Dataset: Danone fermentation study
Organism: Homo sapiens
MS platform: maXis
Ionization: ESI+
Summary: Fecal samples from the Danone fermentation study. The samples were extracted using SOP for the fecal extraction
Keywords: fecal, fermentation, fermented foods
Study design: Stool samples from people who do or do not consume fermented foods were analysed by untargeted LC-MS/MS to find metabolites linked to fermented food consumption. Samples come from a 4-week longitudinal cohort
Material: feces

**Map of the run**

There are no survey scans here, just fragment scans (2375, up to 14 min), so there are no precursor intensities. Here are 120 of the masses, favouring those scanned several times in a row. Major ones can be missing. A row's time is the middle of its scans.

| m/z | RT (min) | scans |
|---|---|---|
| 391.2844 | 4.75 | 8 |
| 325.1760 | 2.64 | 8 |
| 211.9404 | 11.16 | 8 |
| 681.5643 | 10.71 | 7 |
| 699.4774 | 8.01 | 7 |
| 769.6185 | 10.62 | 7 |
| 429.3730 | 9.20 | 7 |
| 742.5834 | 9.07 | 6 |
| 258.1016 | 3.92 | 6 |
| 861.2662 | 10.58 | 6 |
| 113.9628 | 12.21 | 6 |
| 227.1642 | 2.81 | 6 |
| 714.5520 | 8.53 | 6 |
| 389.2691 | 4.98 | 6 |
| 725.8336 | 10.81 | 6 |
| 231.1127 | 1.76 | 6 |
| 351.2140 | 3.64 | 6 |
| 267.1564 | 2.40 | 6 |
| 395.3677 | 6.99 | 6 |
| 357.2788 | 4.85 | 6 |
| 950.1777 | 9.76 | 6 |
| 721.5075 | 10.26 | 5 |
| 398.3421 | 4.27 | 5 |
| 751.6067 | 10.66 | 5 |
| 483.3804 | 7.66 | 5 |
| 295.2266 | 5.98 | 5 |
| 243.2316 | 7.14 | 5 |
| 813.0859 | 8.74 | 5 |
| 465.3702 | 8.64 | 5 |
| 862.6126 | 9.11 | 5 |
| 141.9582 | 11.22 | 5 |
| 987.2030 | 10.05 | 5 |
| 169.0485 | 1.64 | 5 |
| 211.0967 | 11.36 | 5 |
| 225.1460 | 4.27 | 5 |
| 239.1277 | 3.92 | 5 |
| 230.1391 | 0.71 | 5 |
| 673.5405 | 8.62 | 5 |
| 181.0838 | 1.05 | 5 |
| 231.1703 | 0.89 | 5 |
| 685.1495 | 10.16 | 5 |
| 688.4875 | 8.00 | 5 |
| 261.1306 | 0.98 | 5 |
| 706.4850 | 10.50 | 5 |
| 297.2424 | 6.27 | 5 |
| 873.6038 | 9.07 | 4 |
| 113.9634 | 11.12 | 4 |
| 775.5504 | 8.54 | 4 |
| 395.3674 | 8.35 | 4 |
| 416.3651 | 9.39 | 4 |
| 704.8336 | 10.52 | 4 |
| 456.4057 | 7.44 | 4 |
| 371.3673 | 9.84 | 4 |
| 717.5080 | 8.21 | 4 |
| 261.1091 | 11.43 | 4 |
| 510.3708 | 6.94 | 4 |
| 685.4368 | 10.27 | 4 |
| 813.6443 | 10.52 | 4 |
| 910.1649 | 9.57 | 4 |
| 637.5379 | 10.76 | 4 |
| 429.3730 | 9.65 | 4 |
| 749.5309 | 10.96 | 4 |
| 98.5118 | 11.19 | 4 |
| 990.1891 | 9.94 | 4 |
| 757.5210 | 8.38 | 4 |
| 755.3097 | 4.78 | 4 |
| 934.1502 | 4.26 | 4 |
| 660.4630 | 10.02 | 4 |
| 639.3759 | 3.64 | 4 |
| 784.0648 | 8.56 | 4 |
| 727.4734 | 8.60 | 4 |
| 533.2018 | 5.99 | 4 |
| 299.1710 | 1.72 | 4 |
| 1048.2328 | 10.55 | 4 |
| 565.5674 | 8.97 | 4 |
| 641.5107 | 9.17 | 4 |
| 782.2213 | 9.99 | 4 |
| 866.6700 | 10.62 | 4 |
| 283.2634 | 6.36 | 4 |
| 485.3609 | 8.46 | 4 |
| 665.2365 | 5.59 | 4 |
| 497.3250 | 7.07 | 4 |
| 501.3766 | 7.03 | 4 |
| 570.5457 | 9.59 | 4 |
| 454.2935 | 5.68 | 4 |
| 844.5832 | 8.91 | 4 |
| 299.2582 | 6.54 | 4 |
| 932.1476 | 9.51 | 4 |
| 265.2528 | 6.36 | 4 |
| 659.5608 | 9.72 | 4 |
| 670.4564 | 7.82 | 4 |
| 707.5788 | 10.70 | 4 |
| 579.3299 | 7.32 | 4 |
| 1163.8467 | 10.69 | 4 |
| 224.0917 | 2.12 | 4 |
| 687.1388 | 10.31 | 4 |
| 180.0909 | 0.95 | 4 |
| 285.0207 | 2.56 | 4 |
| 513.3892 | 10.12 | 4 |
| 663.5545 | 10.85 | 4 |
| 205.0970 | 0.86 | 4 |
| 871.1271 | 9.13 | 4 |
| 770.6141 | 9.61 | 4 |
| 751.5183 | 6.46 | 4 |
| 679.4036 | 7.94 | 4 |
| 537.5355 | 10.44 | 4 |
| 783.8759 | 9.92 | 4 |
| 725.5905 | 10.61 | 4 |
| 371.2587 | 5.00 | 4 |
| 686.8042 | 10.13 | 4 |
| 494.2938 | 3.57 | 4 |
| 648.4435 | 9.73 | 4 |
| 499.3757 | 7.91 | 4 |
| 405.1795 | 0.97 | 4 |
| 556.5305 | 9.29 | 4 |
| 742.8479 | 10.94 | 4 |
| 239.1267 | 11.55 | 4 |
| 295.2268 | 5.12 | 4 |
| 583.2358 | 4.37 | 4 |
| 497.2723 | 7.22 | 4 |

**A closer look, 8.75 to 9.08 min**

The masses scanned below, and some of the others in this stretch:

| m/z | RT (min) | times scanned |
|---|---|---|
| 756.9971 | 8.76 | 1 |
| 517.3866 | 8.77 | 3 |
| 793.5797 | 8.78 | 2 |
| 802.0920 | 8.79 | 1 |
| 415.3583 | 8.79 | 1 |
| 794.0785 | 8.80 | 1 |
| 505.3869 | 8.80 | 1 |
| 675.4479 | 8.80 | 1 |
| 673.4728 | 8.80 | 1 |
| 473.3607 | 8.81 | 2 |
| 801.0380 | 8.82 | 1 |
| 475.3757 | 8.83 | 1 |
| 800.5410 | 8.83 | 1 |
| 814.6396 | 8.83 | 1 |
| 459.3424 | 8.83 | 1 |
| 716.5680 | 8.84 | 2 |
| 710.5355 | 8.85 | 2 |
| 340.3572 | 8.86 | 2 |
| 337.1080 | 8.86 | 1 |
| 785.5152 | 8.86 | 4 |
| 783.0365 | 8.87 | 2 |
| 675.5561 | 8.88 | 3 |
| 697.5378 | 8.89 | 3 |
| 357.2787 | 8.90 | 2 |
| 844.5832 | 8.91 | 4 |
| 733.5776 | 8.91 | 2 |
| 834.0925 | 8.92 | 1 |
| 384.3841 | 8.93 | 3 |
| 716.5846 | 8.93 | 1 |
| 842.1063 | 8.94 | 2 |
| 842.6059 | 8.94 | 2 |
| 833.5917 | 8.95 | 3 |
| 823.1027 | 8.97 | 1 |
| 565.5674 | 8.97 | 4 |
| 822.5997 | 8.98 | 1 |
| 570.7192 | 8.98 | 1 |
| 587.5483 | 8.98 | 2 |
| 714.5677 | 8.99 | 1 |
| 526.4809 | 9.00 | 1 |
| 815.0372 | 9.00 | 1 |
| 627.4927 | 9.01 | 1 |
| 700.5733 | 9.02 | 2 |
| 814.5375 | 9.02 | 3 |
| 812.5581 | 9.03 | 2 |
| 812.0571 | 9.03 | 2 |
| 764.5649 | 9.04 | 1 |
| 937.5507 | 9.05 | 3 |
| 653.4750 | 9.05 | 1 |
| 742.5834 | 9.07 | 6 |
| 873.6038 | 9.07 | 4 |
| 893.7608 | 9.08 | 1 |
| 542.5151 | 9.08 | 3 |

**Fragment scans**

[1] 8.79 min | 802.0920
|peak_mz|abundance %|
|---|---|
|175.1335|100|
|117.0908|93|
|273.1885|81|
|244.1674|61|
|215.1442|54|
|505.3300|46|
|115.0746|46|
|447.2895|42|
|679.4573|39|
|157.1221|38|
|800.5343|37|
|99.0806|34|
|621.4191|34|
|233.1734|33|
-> By mass alone: 157.1221 C9H17O2+, 117.0908 C6H13O2+, 99.0806 C6H11O+. No confident formula. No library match.

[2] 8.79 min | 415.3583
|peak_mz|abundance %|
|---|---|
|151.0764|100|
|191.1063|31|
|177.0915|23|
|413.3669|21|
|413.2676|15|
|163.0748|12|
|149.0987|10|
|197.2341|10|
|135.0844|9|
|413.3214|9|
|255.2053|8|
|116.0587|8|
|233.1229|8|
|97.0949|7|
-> Ion formula probably C28H47O2+. This scan alone may not settle the call.

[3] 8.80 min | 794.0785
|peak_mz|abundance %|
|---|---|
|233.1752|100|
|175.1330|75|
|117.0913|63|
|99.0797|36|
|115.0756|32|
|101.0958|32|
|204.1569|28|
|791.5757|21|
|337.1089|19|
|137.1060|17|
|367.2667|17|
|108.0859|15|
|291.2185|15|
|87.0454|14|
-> By mass alone: 117.0913 C6H13O2+, 115.0756 C6H11O2+, 101.0958 C6H13O+. No confident formula. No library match.

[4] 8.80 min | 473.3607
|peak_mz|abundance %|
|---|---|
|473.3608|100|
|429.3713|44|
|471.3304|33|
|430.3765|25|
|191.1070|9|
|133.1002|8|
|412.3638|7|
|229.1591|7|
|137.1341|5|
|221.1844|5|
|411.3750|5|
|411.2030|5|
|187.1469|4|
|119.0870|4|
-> Ion formula probably C30H49O4+. This scan alone may not settle the call.

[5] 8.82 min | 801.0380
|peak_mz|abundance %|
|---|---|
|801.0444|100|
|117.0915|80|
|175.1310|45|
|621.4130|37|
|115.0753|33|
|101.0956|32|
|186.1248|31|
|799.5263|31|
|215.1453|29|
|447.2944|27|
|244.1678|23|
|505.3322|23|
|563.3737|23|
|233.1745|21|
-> By mass alone: 117.0915 C6H13O2+, 115.0753 C6H11O2+. No confident formula. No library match.

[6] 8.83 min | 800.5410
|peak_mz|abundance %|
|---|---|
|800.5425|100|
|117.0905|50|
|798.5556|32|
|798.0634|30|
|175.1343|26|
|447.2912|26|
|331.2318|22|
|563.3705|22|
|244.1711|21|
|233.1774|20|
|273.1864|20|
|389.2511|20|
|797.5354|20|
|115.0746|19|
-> Ion formula probably C43H79NO10P+. This scan alone may not settle the call.

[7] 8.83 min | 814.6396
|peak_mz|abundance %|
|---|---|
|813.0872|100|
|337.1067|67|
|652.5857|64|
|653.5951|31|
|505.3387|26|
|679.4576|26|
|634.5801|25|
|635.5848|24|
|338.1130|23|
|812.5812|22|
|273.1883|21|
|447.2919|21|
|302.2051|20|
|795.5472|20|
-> Ion formula probably C46H88NO10+.

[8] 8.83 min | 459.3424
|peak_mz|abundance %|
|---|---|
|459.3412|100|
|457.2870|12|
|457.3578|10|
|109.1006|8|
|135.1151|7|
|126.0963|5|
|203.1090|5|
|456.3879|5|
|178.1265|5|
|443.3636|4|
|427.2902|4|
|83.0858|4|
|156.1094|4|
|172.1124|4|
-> By mass alone: 172.1124 C12H14N+, 109.1006 C8H13+, 83.0858 C6H11+. No confident formula. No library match.

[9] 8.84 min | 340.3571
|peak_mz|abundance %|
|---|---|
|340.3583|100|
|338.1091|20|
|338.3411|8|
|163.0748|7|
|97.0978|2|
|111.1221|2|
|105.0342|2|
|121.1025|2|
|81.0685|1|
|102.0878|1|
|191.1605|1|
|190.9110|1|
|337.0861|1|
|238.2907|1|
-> Ion formula probably C22H46NO+. The call may need more than this one scan.

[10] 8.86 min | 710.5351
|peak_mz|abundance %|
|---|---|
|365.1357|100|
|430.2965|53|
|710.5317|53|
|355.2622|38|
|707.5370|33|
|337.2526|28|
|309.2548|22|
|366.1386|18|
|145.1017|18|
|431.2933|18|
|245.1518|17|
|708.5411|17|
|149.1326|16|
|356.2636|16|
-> Ion formula probably C44H72NO6+.

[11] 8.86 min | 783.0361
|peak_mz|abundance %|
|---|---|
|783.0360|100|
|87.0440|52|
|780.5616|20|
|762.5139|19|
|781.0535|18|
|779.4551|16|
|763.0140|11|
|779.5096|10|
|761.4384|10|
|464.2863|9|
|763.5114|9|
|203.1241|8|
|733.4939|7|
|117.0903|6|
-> By mass alone: 87.0440 C4H7O2+. No confident formula. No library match.

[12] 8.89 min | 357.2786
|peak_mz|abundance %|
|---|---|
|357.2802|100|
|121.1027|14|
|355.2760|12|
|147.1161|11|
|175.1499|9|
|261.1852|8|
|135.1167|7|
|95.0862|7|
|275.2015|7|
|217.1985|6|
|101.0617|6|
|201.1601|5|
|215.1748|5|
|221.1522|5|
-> Ion formula C24H37O2+; adduct and structure open. May be an in-source fragment.

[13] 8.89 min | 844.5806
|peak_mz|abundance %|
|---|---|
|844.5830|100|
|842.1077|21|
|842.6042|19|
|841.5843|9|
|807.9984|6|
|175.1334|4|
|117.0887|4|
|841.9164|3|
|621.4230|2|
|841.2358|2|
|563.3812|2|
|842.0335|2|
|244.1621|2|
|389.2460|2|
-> No confident formula. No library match.

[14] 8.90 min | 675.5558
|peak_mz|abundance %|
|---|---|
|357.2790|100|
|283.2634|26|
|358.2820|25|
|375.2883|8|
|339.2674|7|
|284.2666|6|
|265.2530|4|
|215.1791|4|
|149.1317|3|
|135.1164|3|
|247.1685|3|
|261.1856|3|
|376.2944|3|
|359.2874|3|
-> Ion C42H75O6+, likely [M+H]+ of C42H74O6; structure open.
Candidates for C42H74O6 [M+H]+, with the chance of each: 0.08 CCCCCCC(O)CCCCCCCCCCC(=O)OC1CCC2(C)C(CCC3C2CC(O)C2(C)C(C(C)CCC(=O)O)CCC32)C1 (in silico); 0.06 CCCCCCC(O)CCCCCCCCCCC(=O)OC1CCC2(C)C(C1)CC(O)C1C2CCC2(C)C(C(C)CCC(=O)O)CCC12 (in silico); 0.86 none of these
Annotated peaks: 375.2883 = C24H39O3+; 357.2790 = C24H37O2+; 339.2674 = C24H35O+; 283.2634 = C18H35O2+; 265.2530 = C18H33O+

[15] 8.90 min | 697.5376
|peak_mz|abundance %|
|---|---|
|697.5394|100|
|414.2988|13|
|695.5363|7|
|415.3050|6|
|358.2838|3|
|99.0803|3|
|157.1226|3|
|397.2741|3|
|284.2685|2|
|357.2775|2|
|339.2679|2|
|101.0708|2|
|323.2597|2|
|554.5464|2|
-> Appears at about the same time as scan 14, and the two masses fit one molecule, C42H74O6, as [M+H]+ there and [M+Na]+ here. Going by this scan only: By mass alone: 157.1226 C9H17O2+, 101.0708 C4H9N2O+, 99.0803 C6H11O+. No confident formula. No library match.

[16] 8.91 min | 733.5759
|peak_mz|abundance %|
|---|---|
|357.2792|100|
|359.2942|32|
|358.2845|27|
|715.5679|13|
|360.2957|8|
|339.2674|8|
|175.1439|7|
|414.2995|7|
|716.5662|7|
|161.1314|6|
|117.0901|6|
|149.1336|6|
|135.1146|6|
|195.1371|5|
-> Ion C48H77O5+, likely [M+H]+ of C48H76O5; structure open. This scan alone may not settle the call.
Candidates for C48H76O5 [M+H]+, with the chance of each: 0.11 CCC=CCC=CCC=CCC=CCC=CCCCCCCCC(=O)OC1CCC2(C)C(CCC3C2CC(O)C2(C)C(C(C)CCC(=O)O)CCC32)C1; 0.89 none of these
Annotated peaks: 715.5679 = C48H75O4+ (loss of H2O); 359.2942 = C24H39O2+; 357.2792 = C24H37O2+; 339.2674 = C24H35O+; 195.1371 = C12H19O2+; 161.1314 = C12H17+; 117.0901 = C6H13O2+

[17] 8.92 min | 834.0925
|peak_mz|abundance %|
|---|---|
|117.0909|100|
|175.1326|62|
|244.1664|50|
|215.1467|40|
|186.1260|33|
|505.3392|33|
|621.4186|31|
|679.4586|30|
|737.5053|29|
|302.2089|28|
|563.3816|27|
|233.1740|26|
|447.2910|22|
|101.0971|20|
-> By mass alone: 117.0909 C6H13O2+. No confident formula. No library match.

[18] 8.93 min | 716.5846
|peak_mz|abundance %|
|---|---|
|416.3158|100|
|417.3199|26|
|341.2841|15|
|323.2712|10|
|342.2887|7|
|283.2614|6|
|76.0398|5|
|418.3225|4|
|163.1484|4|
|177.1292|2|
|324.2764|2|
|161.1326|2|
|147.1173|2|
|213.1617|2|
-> Ion C44H78NO6+, likely [M+H]+ of C44H77NO6; structure open. Class: Steroids and steroid derivatives.
Candidates for C44H77NO6 [M+H]+, with the chance of each: 0.17 CCCCCCC(O)CCCCCCCCCCC(=O)OC1CCC2(C)C(CCC3C2CCC2(C)C(C(C)CCC(=O)NCC(=O)O)CCC32)C1 (in silico); 0.83 none of these
Annotated peaks: 416.3158 = C26H42NO3+; 341.2841 = C24H37O+; 76.0398 = C2H6NO2+

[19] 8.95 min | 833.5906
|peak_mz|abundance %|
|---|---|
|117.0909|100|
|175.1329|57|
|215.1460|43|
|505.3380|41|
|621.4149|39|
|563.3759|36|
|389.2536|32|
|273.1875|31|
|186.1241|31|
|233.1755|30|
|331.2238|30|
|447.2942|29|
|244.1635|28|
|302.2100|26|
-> By mass alone: 117.0909 C6H13O2+. No confident formula. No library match.

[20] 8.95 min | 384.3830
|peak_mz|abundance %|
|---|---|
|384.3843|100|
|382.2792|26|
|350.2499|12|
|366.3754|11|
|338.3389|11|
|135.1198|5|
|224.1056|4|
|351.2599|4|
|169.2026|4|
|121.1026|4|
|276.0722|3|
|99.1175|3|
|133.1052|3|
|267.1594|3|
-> Ion formula probably C24H50NO2+.

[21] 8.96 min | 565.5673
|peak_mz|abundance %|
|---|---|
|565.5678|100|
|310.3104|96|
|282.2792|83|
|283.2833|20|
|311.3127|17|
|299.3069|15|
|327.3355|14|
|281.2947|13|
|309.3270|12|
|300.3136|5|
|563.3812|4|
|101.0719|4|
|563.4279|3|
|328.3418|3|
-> Likely N-[2-(hexadecanoylamino)ethyl]octadecanamide, CCCCCCCCCCCCCCCCCC(=O)NCCNC(=O)CCCCCCCCCCCCCCC or a close isomer (C36H72N2O2, [M+H]+).
Annotated peaks: 565.5678 = precursor; 327.3355 = C20H43N2O+; 310.3104 = C20H40NO+; 309.3270 = C20H41N2+; 282.2792 = C18H36NO+; 281.2947 = C18H37N2+

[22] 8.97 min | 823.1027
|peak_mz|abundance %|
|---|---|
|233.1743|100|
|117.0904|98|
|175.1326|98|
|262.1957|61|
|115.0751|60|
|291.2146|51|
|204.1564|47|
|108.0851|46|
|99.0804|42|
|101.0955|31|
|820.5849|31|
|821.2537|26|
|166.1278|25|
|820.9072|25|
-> By mass alone: 115.0751 C6H11O2+, 99.0804 C6H11O+. No confident formula. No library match.

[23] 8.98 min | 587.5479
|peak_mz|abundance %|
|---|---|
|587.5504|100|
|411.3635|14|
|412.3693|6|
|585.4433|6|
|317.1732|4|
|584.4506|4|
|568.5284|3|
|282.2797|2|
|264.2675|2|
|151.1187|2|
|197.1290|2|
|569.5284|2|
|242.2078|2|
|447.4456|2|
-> Appears at about the same time as scan 21, and together they fit one molecule, C36H72N2O2, as [M+H]+ there and [M+Na]+ here. That would make the ion C36H72N2NaO2+.

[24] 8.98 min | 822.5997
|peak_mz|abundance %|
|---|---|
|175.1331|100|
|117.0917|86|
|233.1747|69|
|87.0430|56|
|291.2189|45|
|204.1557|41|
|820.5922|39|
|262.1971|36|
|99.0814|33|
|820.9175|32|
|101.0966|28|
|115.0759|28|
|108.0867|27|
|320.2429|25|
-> No confident formula. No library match.

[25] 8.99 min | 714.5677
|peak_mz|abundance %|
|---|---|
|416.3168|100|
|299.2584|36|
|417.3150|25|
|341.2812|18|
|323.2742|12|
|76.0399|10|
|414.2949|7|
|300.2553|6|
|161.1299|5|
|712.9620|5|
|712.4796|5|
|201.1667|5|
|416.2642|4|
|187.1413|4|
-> Ion formula probably C44H76NO6+.
Annotated peaks: 416.3168 = C26H42NO3+; 323.2742 = C24H35+; 299.2584 = C18H35O3+

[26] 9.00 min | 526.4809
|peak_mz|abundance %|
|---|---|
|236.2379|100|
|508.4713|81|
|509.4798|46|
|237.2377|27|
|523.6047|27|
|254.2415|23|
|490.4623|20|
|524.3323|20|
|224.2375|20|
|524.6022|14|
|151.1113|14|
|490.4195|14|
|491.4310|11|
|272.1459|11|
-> Ion formula C32H64NO4+; adduct and structure open. This scan alone may not settle the call.
Annotated peaks: 508.4713 = C32H62NO3+ (loss of H2O); 490.4623 = C32H60NO2+ (loss of 2 H2O); 236.2379 = C16H30N+; 224.2375 = C15H30N+; 151.1113 = C10H15O+

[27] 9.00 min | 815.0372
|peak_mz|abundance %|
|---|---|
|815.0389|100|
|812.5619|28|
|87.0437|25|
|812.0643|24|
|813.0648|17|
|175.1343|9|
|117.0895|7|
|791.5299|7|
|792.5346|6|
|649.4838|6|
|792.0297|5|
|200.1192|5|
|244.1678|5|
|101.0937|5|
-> By mass alone: 87.0437 C4H7O2+. No confident formula. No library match.

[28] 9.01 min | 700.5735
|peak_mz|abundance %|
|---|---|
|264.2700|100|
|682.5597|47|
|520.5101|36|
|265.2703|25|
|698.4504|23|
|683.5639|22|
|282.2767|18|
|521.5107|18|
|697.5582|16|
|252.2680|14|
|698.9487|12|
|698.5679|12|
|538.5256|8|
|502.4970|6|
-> The fragments point to hexosylceramide: HexCer 18:1;O2/16:0, C40H77NO8, [M+H]+. Double-bond positions are not determined.
Annotated peaks: 682.5597 = C40H76NO7+ (loss of H2O); 520.5101 = C34H66NO2+ (loss of C6H12O6); 502.4970 = C34H64NO+ (loss of C6H14O7); 252.2680 = C17H34N+

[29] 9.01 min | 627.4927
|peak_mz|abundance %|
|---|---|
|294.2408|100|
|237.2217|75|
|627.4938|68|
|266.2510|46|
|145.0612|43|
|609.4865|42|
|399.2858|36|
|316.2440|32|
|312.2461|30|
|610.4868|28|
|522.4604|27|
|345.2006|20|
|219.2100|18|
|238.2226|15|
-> Ion formula probably C35H67N2O7+. This scan alone may not settle the call.

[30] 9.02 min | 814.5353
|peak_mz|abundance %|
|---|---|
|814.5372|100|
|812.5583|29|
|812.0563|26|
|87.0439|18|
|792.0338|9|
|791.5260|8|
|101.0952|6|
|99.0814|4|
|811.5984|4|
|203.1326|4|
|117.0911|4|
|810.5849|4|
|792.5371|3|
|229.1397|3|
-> By mass alone: 117.0911 C6H13O2+, 87.0439 C4H7O2+. No confident formula. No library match.

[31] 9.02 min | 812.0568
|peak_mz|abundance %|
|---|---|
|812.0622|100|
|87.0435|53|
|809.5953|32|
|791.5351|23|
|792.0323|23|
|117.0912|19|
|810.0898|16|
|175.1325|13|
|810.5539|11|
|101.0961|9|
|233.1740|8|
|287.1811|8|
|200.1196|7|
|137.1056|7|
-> By mass alone: 117.0912 C6H13O2+, 101.0961 C6H13O+, 87.0435 C4H7O2+. No confident formula. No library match.

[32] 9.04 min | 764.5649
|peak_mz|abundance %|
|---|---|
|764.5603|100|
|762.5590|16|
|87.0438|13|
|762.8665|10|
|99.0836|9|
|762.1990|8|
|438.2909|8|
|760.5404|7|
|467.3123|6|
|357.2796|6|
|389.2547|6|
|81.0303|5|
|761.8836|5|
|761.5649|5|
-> Ion formula C42H79NNaO9+; adduct and structure open. This ion alone may not settle the call.

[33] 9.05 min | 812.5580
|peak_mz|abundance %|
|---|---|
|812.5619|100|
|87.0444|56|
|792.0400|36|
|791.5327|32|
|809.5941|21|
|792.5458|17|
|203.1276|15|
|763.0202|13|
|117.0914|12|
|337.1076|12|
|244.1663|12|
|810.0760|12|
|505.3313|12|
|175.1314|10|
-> By mass alone: 117.0914 C6H13O2+, 87.0444 C4H7O2+. No confident formula. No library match.

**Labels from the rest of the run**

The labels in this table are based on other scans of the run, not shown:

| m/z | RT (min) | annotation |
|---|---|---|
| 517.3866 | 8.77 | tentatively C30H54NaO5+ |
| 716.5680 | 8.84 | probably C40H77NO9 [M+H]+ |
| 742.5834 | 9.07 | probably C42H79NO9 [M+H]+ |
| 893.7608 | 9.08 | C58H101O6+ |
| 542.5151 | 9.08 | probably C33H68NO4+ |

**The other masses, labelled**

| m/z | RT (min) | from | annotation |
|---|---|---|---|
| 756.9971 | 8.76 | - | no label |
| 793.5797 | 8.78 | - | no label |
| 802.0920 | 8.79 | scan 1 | no label |
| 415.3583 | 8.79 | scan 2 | tentatively C28H47O2+ |
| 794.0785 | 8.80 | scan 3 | no label |
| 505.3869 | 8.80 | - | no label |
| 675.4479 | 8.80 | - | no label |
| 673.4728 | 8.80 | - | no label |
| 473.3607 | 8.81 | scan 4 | tentatively C30H49O4+ |
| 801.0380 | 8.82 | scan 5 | no label |
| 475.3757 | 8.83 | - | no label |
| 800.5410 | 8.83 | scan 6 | tentatively C43H79NO10P+ |
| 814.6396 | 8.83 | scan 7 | tentatively C46H88NO10+ |
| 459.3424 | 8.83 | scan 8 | no label |
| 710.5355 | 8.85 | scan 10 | tentatively C44H72NO6+ |
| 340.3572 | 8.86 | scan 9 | tentatively C22H46NO+ |
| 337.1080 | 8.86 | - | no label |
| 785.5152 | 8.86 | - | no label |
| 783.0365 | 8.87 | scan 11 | no label |
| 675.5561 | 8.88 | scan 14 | probably C42H74O6 [M+H]+ |
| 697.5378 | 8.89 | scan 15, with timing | probably [M+Na]+ of the molecule that gives 675.5561 (C42H74O6) |
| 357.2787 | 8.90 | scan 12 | probably C24H37O2+ |
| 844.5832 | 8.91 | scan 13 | no label |
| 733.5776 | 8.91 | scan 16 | probably C48H76O5 [M+H]+ |
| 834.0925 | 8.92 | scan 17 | no label |
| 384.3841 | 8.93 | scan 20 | tentatively C24H50NO2+ |
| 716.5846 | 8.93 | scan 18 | probably C44H77NO6 [M+H]+ |
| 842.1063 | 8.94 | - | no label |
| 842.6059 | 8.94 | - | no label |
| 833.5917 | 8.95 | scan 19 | no label |
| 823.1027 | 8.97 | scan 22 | no label |
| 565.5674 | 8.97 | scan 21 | likely N-[2-(hexadecanoylamino)ethyl]octadecanamide or an isomer, C36H72N2O2 [M+H]+, usually a lab contaminant |
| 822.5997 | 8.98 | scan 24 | no label |
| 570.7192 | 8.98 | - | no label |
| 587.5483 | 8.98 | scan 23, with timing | probably [M+Na]+ of the molecule that gives 565.5674 (likely N-[2-(hexadecanoylamino)ethyl]octadecanamide or an isomer), usually a lab contaminant |
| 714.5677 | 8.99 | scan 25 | tentatively C44H76NO6+ |
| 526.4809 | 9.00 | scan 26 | probably C32H64NO4+ |
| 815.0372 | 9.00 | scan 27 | no label |
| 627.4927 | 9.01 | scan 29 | tentatively C35H67N2O7+ |
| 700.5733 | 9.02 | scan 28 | HexCer 18:1;O2/16:0, C40H77NO8 [M+H]+ |
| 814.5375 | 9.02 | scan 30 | no label |
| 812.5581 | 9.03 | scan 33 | no label |
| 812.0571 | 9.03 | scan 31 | no label |
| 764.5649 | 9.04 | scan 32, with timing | probably [M+Na]+ of the molecule that gives 742.5834 (C42H79NO9) |
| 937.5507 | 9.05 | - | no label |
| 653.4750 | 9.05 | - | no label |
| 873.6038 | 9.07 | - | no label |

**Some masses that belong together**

- At 8.88 min, 2 masses probably come from one molecule, C42H74O6: 675.5561 [M+H]+ and 697.5378 [M+Na]+.
- At 8.97 min, 2 masses probably come from one molecule, likely N-[2-(hexadecanoylamino)ethyl]octadecanamide or an isomer (C36H72N2O2), usually a lab contaminant: 565.5674 [M+H]+ and 587.5483 [M+Na]+.
- At 9.07 min, 2 masses probably come from one molecule, C42H79NO9: 742.5834 [M+H]+ and 764.5649 [M+Na]+.